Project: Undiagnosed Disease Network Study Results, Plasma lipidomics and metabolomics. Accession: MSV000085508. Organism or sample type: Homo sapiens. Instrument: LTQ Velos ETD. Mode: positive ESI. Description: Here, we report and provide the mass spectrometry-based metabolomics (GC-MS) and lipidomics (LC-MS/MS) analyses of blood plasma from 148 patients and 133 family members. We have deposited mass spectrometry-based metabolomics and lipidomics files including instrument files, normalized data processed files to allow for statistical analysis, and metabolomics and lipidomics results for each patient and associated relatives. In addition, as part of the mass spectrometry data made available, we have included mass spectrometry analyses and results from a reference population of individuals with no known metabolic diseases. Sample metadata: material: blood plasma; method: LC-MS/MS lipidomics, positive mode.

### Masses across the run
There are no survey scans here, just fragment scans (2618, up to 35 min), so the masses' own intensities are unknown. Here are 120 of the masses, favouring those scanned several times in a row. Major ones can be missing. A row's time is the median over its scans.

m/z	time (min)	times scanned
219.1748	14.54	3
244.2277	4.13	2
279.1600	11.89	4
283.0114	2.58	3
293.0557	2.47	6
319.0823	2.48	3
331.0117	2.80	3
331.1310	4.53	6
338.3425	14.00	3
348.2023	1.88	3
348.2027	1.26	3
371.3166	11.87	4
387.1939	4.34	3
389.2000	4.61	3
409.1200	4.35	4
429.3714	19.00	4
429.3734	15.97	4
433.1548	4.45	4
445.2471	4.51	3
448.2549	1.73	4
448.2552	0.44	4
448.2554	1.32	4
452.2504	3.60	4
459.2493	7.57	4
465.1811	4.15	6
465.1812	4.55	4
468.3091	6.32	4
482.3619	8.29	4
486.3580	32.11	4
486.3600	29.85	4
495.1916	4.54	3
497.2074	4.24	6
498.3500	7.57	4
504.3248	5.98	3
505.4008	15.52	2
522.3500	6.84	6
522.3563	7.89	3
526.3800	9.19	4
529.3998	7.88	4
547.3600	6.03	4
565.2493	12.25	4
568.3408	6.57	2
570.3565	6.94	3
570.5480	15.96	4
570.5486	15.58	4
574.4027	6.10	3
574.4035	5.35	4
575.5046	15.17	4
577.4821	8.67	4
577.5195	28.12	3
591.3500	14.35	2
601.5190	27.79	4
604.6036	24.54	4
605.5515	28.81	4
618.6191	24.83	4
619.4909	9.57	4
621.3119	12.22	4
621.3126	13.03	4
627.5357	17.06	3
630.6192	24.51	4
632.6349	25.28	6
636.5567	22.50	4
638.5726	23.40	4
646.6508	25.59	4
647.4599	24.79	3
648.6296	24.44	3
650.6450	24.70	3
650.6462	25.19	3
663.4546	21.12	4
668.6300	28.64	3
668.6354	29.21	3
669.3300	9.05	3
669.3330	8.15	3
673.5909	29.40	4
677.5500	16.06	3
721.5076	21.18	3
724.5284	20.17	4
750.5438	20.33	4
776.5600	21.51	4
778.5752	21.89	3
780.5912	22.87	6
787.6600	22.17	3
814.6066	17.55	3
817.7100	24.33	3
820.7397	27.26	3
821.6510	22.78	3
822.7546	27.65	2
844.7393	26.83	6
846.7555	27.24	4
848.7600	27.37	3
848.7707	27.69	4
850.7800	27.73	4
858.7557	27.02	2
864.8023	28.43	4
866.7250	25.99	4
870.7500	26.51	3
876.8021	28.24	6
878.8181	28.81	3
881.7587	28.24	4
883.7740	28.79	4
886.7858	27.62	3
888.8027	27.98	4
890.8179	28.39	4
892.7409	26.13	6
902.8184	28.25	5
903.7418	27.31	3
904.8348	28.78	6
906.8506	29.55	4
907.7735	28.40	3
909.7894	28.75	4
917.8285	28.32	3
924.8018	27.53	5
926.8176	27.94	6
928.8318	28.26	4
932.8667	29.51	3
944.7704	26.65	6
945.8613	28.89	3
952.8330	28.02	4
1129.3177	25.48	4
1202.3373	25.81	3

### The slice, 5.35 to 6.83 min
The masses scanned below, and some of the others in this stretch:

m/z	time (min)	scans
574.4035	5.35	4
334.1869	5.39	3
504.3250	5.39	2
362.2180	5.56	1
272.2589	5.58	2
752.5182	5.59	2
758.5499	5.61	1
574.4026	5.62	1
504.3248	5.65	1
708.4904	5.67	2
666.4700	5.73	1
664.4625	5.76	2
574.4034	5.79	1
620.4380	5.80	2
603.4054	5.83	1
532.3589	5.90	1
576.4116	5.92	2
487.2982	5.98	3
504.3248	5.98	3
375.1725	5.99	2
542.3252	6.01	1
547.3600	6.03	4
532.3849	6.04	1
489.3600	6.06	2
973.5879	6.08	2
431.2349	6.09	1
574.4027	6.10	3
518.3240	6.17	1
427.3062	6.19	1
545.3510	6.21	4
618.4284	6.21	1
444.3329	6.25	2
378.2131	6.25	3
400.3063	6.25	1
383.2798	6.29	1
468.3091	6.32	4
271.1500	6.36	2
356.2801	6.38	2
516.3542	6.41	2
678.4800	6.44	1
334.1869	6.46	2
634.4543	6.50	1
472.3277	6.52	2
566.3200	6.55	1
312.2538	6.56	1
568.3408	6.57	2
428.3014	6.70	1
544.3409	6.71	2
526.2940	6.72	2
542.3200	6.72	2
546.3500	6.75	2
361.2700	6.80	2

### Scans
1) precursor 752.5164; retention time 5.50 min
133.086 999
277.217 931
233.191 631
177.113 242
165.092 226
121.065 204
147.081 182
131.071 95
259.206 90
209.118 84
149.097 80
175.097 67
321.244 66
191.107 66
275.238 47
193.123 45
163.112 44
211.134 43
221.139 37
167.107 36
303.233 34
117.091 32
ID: Tentatively CC(C)(C)CC(C)(C)c1ccc(OCCOCCOCCOCCOCCOCCOCCOCCOCCOCCOCCOCCO)cc1 or a related isomer (C38H70O13, [M+NH4]+).
Candidates for C38H70O13 [M+NH4]+, with the chance of each:
CC(C)(C)CC(C)(C)c1ccc(OCCOCCOCCOCCOCCOCCOCCOCCOCCOCCOCCOCCO)cc1, p=0.42
CCCCCCCCc1ccc(OCCOCCOCCOCCOCCOCCOCCOCCOCCOCCOCCOCCO)cc1, p=0.17
none of these, p=0.41
Assigned peaks:
121.065 = C8H9O+
131.071 = C6H11O3+
133.086 = C6H13O3+
147.081 = C10H11O+
149.097 = C10H13O+
163.112 = C11H15O+
165.092 = C10H13O2+
175.097 = C8H15O4+
177.113 = C8H17O4+
191.107 = C12H15O2+
193.123 = C12H17O2+
209.118 = C12H17O3+
211.134 = C12H19O3+
233.191 = C16H25O+
259.206 = C18H27O+
275.238 = C19H31O+
277.217 = C18H29O2+
321.244 = C20H33O3+

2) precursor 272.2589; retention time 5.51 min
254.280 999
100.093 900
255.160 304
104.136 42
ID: Composition C16H34NO2+; not identified further.

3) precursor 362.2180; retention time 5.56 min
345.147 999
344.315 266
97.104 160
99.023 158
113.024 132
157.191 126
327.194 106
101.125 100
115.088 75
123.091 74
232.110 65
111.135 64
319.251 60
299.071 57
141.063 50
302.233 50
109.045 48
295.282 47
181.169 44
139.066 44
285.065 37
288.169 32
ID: Composition C17H32NO7+; not identified further. This scan alone may not settle the call. Some main peaks are unassigned, so the spectrum may be mixed.

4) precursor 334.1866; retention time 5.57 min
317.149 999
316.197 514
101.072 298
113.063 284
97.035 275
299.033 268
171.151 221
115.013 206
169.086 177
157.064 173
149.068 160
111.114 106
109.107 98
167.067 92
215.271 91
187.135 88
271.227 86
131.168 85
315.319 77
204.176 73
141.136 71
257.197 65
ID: Composition C15H28NO7+; not identified further. This scan alone may not settle the call. Some main peaks are unassigned, so the spectrum may be mixed.

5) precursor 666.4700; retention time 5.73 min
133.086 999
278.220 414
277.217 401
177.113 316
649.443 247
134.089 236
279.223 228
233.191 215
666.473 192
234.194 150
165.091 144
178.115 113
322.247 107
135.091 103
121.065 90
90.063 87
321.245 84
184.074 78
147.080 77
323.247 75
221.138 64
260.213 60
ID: Ion formula probably C34H66NO11+. The selected precursor is its M+2 isotope peak.

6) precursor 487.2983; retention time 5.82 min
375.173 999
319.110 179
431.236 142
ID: Tentatively CC(C)(C)c1cc2c(c(C(C)(C)C)c1)OP(=O)(O)Oc1c(cc(C(C)(C)C)cc1C(C)(C)C)C2 (C29H43O4P, [M+H]+). Likely class: Organic phosphoric acids and derivatives.
Candidates for C29H43O4P [M+H]+, with the chance of each:
CC(C)(C)c1cc2c(c(C(C)(C)C)c1)OP(=O)(O)Oc1c(cc(C(C)(C)C)cc1C(C)(C)C)C2, p=0.54
CC(C)(C)c1ccc2c(C(C)(C)C)c1Cc1c(C(C)(C)C)ccc(c1C(C)(C)C)OP(=O)(O)O2, p=0.04
COP1(=O)Oc2c(cc(C(C)(C)C)cc2C(C)(C)C)-c2cc(C(C)(C)C)cc(C(C)(C)C)c2O1, p=0.04
CC(C)(C)c1cc2c(c(C(C)(C)C)c1)Cc1c(cc(C(C)(C)C)cc1C(C)(C)C)OP(=O)(O)O2, p=0.04
none of these, p=0.34
Assigned peaks:
319.110 = C17H20O4P+
375.173 = C21H28O4P+
431.236 = C25H36O4P+

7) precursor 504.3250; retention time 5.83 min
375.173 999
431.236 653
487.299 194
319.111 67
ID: Ion formula probably C29H47NO4P+.
Candidates for C29H43O4P [M+NH4]+, with the chance of each:
CC(C)(C)c1cc2c(c(C(C)(C)C)c1)OP(=O)(O)Oc1c(cc(C(C)(C)C)cc1C(C)(C)C)C2, p=0.47
none of these, p=0.53
Assigned peaks:
319.111 = C17H20O4P+
375.173 = C21H28O4P+
431.236 = C25H36O4P+
487.299 = C29H44O4P+

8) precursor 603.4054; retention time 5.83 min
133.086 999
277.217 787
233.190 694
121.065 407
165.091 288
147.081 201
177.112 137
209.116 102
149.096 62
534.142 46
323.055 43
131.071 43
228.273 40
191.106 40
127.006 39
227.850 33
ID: Small ions: 149.096 C10H13O+, 133.086 C6H13O3+.

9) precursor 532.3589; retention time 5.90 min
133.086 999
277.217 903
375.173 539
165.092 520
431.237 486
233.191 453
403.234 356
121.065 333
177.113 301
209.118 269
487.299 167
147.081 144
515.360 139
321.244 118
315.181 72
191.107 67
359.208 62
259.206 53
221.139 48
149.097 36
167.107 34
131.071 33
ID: Small ions: 133.086 C6H13O3+, 121.065 C8H9O+.

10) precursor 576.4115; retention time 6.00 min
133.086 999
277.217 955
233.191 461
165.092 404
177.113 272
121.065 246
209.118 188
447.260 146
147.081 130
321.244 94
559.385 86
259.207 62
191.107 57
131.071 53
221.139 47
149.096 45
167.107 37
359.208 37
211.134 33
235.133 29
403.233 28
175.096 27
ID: Tentatively Anapoe-X-114, CC(C)(C)CC(C)(C)c1ccc(OCCOCCOCCOCCOCCOCCOCCOCCO)cc1 (C30H54O9, [M+NH4]+). Likely class: Benzene and substituted derivatives.
Candidates for C30H54O9 [M+NH4]+, with the chance of each:
Anapoe-X-114, CC(C)(C)CC(C)(C)c1ccc(OCCOCCOCCOCCOCCOCCOCCOCCO)cc1, p=0.61
none of these, p=0.39
Assigned peaks:
121.065 = C8H9O+
131.071 = C6H11O3+
133.086 = C6H13O3+
147.081 = C10H11O+
149.096 = C10H13O+
165.092 = C10H13O2+
177.113 = C8H17O4+
191.107 = C12H15O2+
209.118 = C12H17O3+
221.139 = C10H21O5+
233.191 = C16H25O+
259.207 = C18H27O+
277.217 = C18H29O2+
447.260 = C22H39O9+
559.385 = C30H55O9+

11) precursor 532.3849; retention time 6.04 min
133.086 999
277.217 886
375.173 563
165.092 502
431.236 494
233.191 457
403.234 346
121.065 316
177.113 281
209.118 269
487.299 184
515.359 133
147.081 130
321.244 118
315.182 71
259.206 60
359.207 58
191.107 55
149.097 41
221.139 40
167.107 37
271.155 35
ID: Likely CC(C)(C)CC(C)(C)c1ccc(OCCOCCOCCOCCOCCOCCOCCO)cc1 (C28H50O8, [M+NH4]+). Likely class: Benzene and substituted derivatives.
Candidates for C28H50O8 [M+NH4]+, with the chance of each:
CC(C)(C)CC(C)(C)c1ccc(OCCOCCOCCOCCOCCOCCOCCO)cc1, p=0.73
none of these, p=0.27
Assigned peaks:
121.065 = C8H9O+
147.081 = C10H11O+
149.097 = C10H13O+
165.092 = C10H13O2+
191.107 = C12H15O2+
209.118 = C12H17O3+
233.191 = C16H25O+ (*CCOc1ccc(C(C)(C)CC(C)(C)C)cc1)
259.206 = C18H27O+
277.217 = C18H29O2+ (*CCOCCOc1ccc(C(C)(C)CC(C)(C)C)cc1)
315.182 = C16H27O6+
359.207 = C18H31O7+
403.234 = C20H35O8+ (*c1ccc(OCCOCCOCCOCCOCCOCCOCCO)cc1)
515.359 = C28H51O8+

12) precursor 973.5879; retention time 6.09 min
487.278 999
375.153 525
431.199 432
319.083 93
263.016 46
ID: Ion formula probably C58H87O8P2+. This scan alone may not settle the call.

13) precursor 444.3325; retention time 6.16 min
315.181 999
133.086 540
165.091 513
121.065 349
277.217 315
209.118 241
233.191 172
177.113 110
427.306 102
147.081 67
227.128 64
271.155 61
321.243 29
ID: Likely CC(C)(C)CC(C)(C)c1ccc(OCCOCCOCCOCCOCCO)cc1 (C24H42O6, [M+NH4]+). Likely class: Benzene and substituted derivatives.
Candidates for C24H42O6 [M+NH4]+, with the chance of each:
CC(C)(C)CC(C)(C)c1ccc(OCCOCCOCCOCCOCCO)cc1, p=0.71
CCCCCC(C)(C)c1ccc(OCCOCCOCCOCCOCCO)cc1, p=0.04
none of these, p=0.25
Assigned peaks:
121.065 = C8H9O+
147.081 = C10H11O+
165.091 = C10H13O2+
209.118 = C12H17O3+
227.128 = C12H19O4+
233.191 = C16H25O+ (*CCOc1ccc(C(C)(C)CC(C)(C)C)cc1)
271.155 = C14H23O5+
315.181 = C16H27O6+ (*c1ccc(OCCOCCOCCOCCOCCO)cc1)
427.306 = C24H43O6+

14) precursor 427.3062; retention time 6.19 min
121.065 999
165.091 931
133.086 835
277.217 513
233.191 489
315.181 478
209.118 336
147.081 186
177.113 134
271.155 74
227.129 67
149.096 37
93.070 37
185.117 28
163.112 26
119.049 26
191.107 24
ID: Elutes with scan 13, and the two masses fit one molecule, C24H42O6, as [M+NH4]+ there and [M+H]+ here. Tentatively CC(C)(C)CC(C)(C)c1ccc(OCCOCCOCCOCCOCCO)cc1 (C24H42O6, [M+H]+). Likely class: Benzene and substituted derivatives.
Candidates for C24H42O6 [M+H]+, with the chance of each:
CC(C)(C)CC(C)(C)c1ccc(OCCOCCOCCOCCOCCO)cc1, p=0.69
CCCCCC(C)(C)c1ccc(OCCOCCOCCOCCOCCO)cc1, p=0.04
none of these, p=0.27
Assigned peaks:
121.065 = C8H9O+
147.081 = C10H11O+
165.091 = C10H13O2+
209.118 = C12H17O3+
227.129 = C12H19O4+
233.191 = C16H25O+
271.155 = C14H23O5+
277.217 = C18H29O2+
315.181 = C16H27O6+

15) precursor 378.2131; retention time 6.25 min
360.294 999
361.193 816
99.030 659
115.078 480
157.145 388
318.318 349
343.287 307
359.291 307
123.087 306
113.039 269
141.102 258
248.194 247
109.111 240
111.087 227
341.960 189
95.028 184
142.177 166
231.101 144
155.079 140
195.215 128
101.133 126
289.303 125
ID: Small ions: 157.145 C7H17N4+, 113.039 C9H5+, 101.133 C7H17+.

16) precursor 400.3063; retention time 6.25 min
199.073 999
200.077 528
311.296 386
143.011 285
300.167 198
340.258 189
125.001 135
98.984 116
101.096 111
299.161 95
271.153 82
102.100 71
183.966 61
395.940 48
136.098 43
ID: Ion formula probably C22H42NO5+. This scan alone may not settle the call.

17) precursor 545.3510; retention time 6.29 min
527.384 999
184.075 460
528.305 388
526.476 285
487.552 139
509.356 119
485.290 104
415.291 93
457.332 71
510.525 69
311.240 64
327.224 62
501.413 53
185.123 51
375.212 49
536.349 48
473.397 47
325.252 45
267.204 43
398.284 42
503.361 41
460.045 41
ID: Ion formula probably C31H50N2O4P+. Another ion of the same compound would help confirm this. Some main peaks are unassigned, so the spectrum may be mixed.

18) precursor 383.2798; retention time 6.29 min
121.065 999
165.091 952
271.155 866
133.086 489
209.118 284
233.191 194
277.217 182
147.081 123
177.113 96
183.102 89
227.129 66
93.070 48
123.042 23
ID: Likely Triton X-45(n=4), CC(C)(C)CC(C)(C)c1ccc(OCCOCCOCCOCCO)cc1 (C22H38O5, [M+H]+). Likely class: Benzene and substituted derivatives.
Candidates for C22H38O5 [M+H]+, with the chance of each:
Triton X-45(n=4), CC(C)(C)CC(C)(C)c1ccc(OCCOCCOCCOCCO)cc1, p=0.75
none of these, p=0.25
Assigned peaks:
93.070 = C7H9+
121.065 = C8H9O+
147.081 = C10H11O+
165.091 = C10H13O2+
183.102 = C10H15O3+
209.118 = C12H17O3+
227.129 = C12H19O4+
233.191 = C16H25O+ (*CCOc1ccc(C(C)(C)CC(C)(C)C)cc1)
271.155 = C14H23O5+ (*c1ccc(OCCOCCOCCOCCO)cc1)
277.217 = C18H29O2+ (*CCOCCOc1ccc(C(C)(C)CC(C)(C)C)cc1)

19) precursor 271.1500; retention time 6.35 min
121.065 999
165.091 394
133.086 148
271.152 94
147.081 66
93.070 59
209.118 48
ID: Small ions: 133.086 C6H13O3+, 93.070 C7H9+.

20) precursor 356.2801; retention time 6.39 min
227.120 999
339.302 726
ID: Composition C20H38NO4+; not identified further. This scan alone may not settle the call. Some main peaks are unassigned, so the spectrum may be mixed.

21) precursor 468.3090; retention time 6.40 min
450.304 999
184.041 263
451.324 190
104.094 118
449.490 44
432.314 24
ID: Composition C22H47NO7P+; not identified further. This scan alone may not settle the call.

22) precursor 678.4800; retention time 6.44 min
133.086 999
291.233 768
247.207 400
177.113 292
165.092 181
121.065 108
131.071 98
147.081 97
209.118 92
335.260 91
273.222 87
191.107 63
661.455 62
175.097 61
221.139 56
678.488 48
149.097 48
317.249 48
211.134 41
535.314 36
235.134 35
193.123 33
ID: Tentatively CCCCCCCCCc1ccc(OCCOCCOCCOCCOCCOCCOCCOCCOCCOCCO)cc1 or a related isomer (C35H64O11, [M+NH4]+). Likely class: Phenol ethers.
Candidates for C35H64O11 [M+NH4]+, with the chance of each:
CCCCCCCCCc1ccc(OCCOCCOCCOCCOCCOCCOCCOCCOCCOCCO)cc1, p=0.34
CC(C)CC(C)CC(C)c1ccc(OCCOCCOCCOCCOCCOCCOCCOCCOCCOCCO)cc1, p=0.06
CCC(C)CCC(CC)c1ccc(OCCOCCOCCOCCOCCOCCOCCOCCOCCOCCO)cc1, p=0.06
CCCCCCC(C)(C)c1ccc(OCCOCCOCCOCCOCCOCCOCCOCCOCCOCCO)cc1, p=0.04
CC(C)CCCCCCc1ccc(OCCOCCOCCOCCOCCOCCOCCOCCOCCOCCO)cc1, p=0.03
none of these, p=0.47
Assigned peaks:
121.065 = C8H9O+
131.071 = C6H11O3+
133.086 = C6H13O3+
147.081 = C10H11O+
149.097 = C10H13O+
165.092 = C10H13O2+
175.097 = C8H15O4+
177.113 = C8H17O4+
191.107 = C12H15O2+
209.118 = C12H17O3+
211.134 = C12H19O3+
221.139 = C10H21O5+
247.207 = C17H27O+
273.222 = C19H29O+
291.233 = C19H31O2+
317.249 = C21H33O2+
335.260 = C21H35O3+
661.455 = C35H65O11+
678.488 = precursor

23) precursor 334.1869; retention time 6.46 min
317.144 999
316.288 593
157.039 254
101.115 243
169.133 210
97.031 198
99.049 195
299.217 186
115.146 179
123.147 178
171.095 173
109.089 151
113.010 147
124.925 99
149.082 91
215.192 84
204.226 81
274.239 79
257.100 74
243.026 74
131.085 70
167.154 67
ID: Composition C15H28NO7+; not identified further. This scan alone may not settle the call. Some main peaks are unassigned, so the spectrum may be mixed.

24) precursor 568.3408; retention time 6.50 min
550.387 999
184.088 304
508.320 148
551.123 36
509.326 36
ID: Composition C30H51NO7P+; not identified further. This scan alone may not settle the call. Some main peaks are unassigned, so the spectrum may be mixed.

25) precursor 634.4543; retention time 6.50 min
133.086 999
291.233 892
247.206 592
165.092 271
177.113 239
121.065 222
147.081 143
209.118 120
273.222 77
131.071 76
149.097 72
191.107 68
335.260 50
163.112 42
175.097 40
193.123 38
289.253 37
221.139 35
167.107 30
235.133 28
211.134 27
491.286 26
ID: Tentatively Nonoxynol-9, CCCCCCCCCc1ccc(OCCOCCOCCOCCOCCOCCOCCOCCOCCO)cc1 (C33H60O10, [M+NH4]+). Likely class: Phenol ethers.
Candidates for C33H60O10 [M+NH4]+, with the chance of each:
Nonoxynol-9, CCCCCCCCCc1ccc(OCCOCCOCCOCCOCCOCCOCCOCCOCCO)cc1, p=0.52
CCC(C)CCC(CC)c1ccc(OCCOCCOCCOCCOCCOCCOCCOCCOCCO)cc1, p=0.07
CCC(C)CC(C)(CC)c1ccc(OCCOCCOCCOCCOCCOCCOCCOCCOCCO)cc1, p=0.06
CCCCCCC(C)(C)c1ccc(OCCOCCOCCOCCOCCOCCOCCOCCOCCO)cc1, p=0.05
none of these, p=0.30
Assigned peaks:
121.065 = C8H9O+
131.071 = C6H11O3+
133.086 = C6H13O3+
147.081 = C10H11O+
149.097 = C10H13O+
163.112 = C11H15O+
165.092 = C10H13O2+
175.097 = C8H15O4+
177.113 = C8H17O4+
191.107 = C12H15O2+
209.118 = C12H17O3+
247.206 = C17H27O+
273.222 = C19H29O+
291.233 = C19H31O2+
335.260 = C21H35O3+

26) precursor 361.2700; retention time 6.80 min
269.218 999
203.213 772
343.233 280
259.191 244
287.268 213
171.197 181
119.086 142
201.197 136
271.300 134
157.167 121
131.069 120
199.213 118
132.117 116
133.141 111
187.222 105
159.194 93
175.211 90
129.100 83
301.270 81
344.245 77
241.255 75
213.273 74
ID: Small ions: 119.086 C9H11+.

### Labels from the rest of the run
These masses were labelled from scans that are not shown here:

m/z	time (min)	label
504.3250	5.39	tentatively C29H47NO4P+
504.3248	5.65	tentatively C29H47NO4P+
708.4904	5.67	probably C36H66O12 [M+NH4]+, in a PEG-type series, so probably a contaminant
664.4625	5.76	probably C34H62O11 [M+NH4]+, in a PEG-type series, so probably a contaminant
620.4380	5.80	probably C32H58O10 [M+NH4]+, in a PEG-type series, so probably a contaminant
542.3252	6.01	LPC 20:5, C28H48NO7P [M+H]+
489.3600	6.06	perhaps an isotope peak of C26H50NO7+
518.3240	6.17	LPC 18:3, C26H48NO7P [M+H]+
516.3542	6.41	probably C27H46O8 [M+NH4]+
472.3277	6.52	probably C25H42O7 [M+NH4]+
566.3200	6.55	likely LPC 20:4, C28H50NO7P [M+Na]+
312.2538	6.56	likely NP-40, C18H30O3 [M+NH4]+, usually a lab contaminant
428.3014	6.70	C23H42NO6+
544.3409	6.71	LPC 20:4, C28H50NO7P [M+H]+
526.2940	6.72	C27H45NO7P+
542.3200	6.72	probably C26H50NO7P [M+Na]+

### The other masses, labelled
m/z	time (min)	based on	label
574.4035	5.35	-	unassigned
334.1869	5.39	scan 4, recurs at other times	probably C15H28NO7+ (the spectrum may be mixed) (perhaps background, or a peak's tail)
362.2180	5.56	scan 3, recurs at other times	probably C17H32NO7+ (the spectrum may be mixed) (perhaps background, or a peak's tail)
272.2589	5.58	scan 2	probably C16H34NO2+
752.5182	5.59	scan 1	tentatively CC(C)(C)CC(C)(C)c1ccc(OCCOCCOCCOCCOCCOCCOCCOCCOCCOCCOCCOCCO)cc1 or an isomer, C38H70O13 [M+NH4]+, usually a lab contaminant
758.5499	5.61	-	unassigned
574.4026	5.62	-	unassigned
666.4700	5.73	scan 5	perhaps an isotope peak of C34H66NO11+
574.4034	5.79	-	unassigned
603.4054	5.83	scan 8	unassigned
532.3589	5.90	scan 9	unassigned
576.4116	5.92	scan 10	tentatively Anapoe-X-114, C30H54O9 [M+NH4]+, usually a lab contaminant
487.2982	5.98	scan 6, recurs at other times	tentatively CC(C)(C)c1cc2c(c(C(C)(C)C)c1)OP(=O)(O)Oc1c(cc(C(C)(C)C)cc1C(C)(C)C)C2, C29H43O4P [M+H]+, usually a lab contaminant (perhaps background, or a peak's tail)
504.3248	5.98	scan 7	tentatively C29H47NO4P+
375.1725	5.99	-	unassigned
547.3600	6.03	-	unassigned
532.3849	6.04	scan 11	likely CC(C)(C)CC(C)(C)c1ccc(OCCOCCOCCOCCOCCOCCOCCO)cc1, C28H50O8 [M+NH4]+, usually a lab contaminant
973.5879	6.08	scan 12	tentatively C58H87O8P2+
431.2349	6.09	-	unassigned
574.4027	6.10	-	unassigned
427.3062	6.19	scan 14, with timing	probably [M+H]+ of the molecule that gives 444.3329 (likely CC(C)(C)CC(C)(C)c1ccc(OCCOCCOCCOCCOCCO)cc1), usually a lab contaminant
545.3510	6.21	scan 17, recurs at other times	tentatively C31H50N2O4P+ (the spectrum may be mixed) (perhaps background, or a peak's tail)
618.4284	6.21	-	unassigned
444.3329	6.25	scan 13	likely CC(C)(C)CC(C)(C)c1ccc(OCCOCCOCCOCCOCCO)cc1, C24H42O6 [M+NH4]+, usually a lab contaminant
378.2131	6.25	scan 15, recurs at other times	unassigned (perhaps background, or a peak's tail)
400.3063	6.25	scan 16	tentatively C22H42NO5+
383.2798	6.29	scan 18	likely Triton X-45(n=4), C22H38O5 [M+H]+, usually a lab contaminant
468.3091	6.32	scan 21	probably C22H47NO7P+
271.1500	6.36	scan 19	unassigned
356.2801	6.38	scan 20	probably C20H38NO4+ (the spectrum may be mixed)
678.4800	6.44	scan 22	tentatively CCCCCCCCCc1ccc(OCCOCCOCCOCCOCCOCCOCCOCCOCCOCCO)cc1 or an isomer, C35H64O11 [M+NH4]+, usually a lab contaminant
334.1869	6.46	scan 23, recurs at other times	probably C15H28NO7+ (the spectrum may be mixed) (perhaps background, or a peak's tail)
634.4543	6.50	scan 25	tentatively Nonoxynol-9, C33H60O10 [M+NH4]+, usually a lab contaminant
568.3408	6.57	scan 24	probably C30H51NO7P+ (the spectrum may be mixed)
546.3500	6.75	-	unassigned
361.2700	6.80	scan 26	unassigned

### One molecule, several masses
- At 6.25 min, 2 masses probably come from one molecule, likely CC(C)(C)CC(C)(C)c1ccc(OCCOCCOCCOCCOCCO)cc1 (C24H42O6), usually a lab contaminant: 444.3329 [M+NH4]+ and 427.3062 [M+H]+.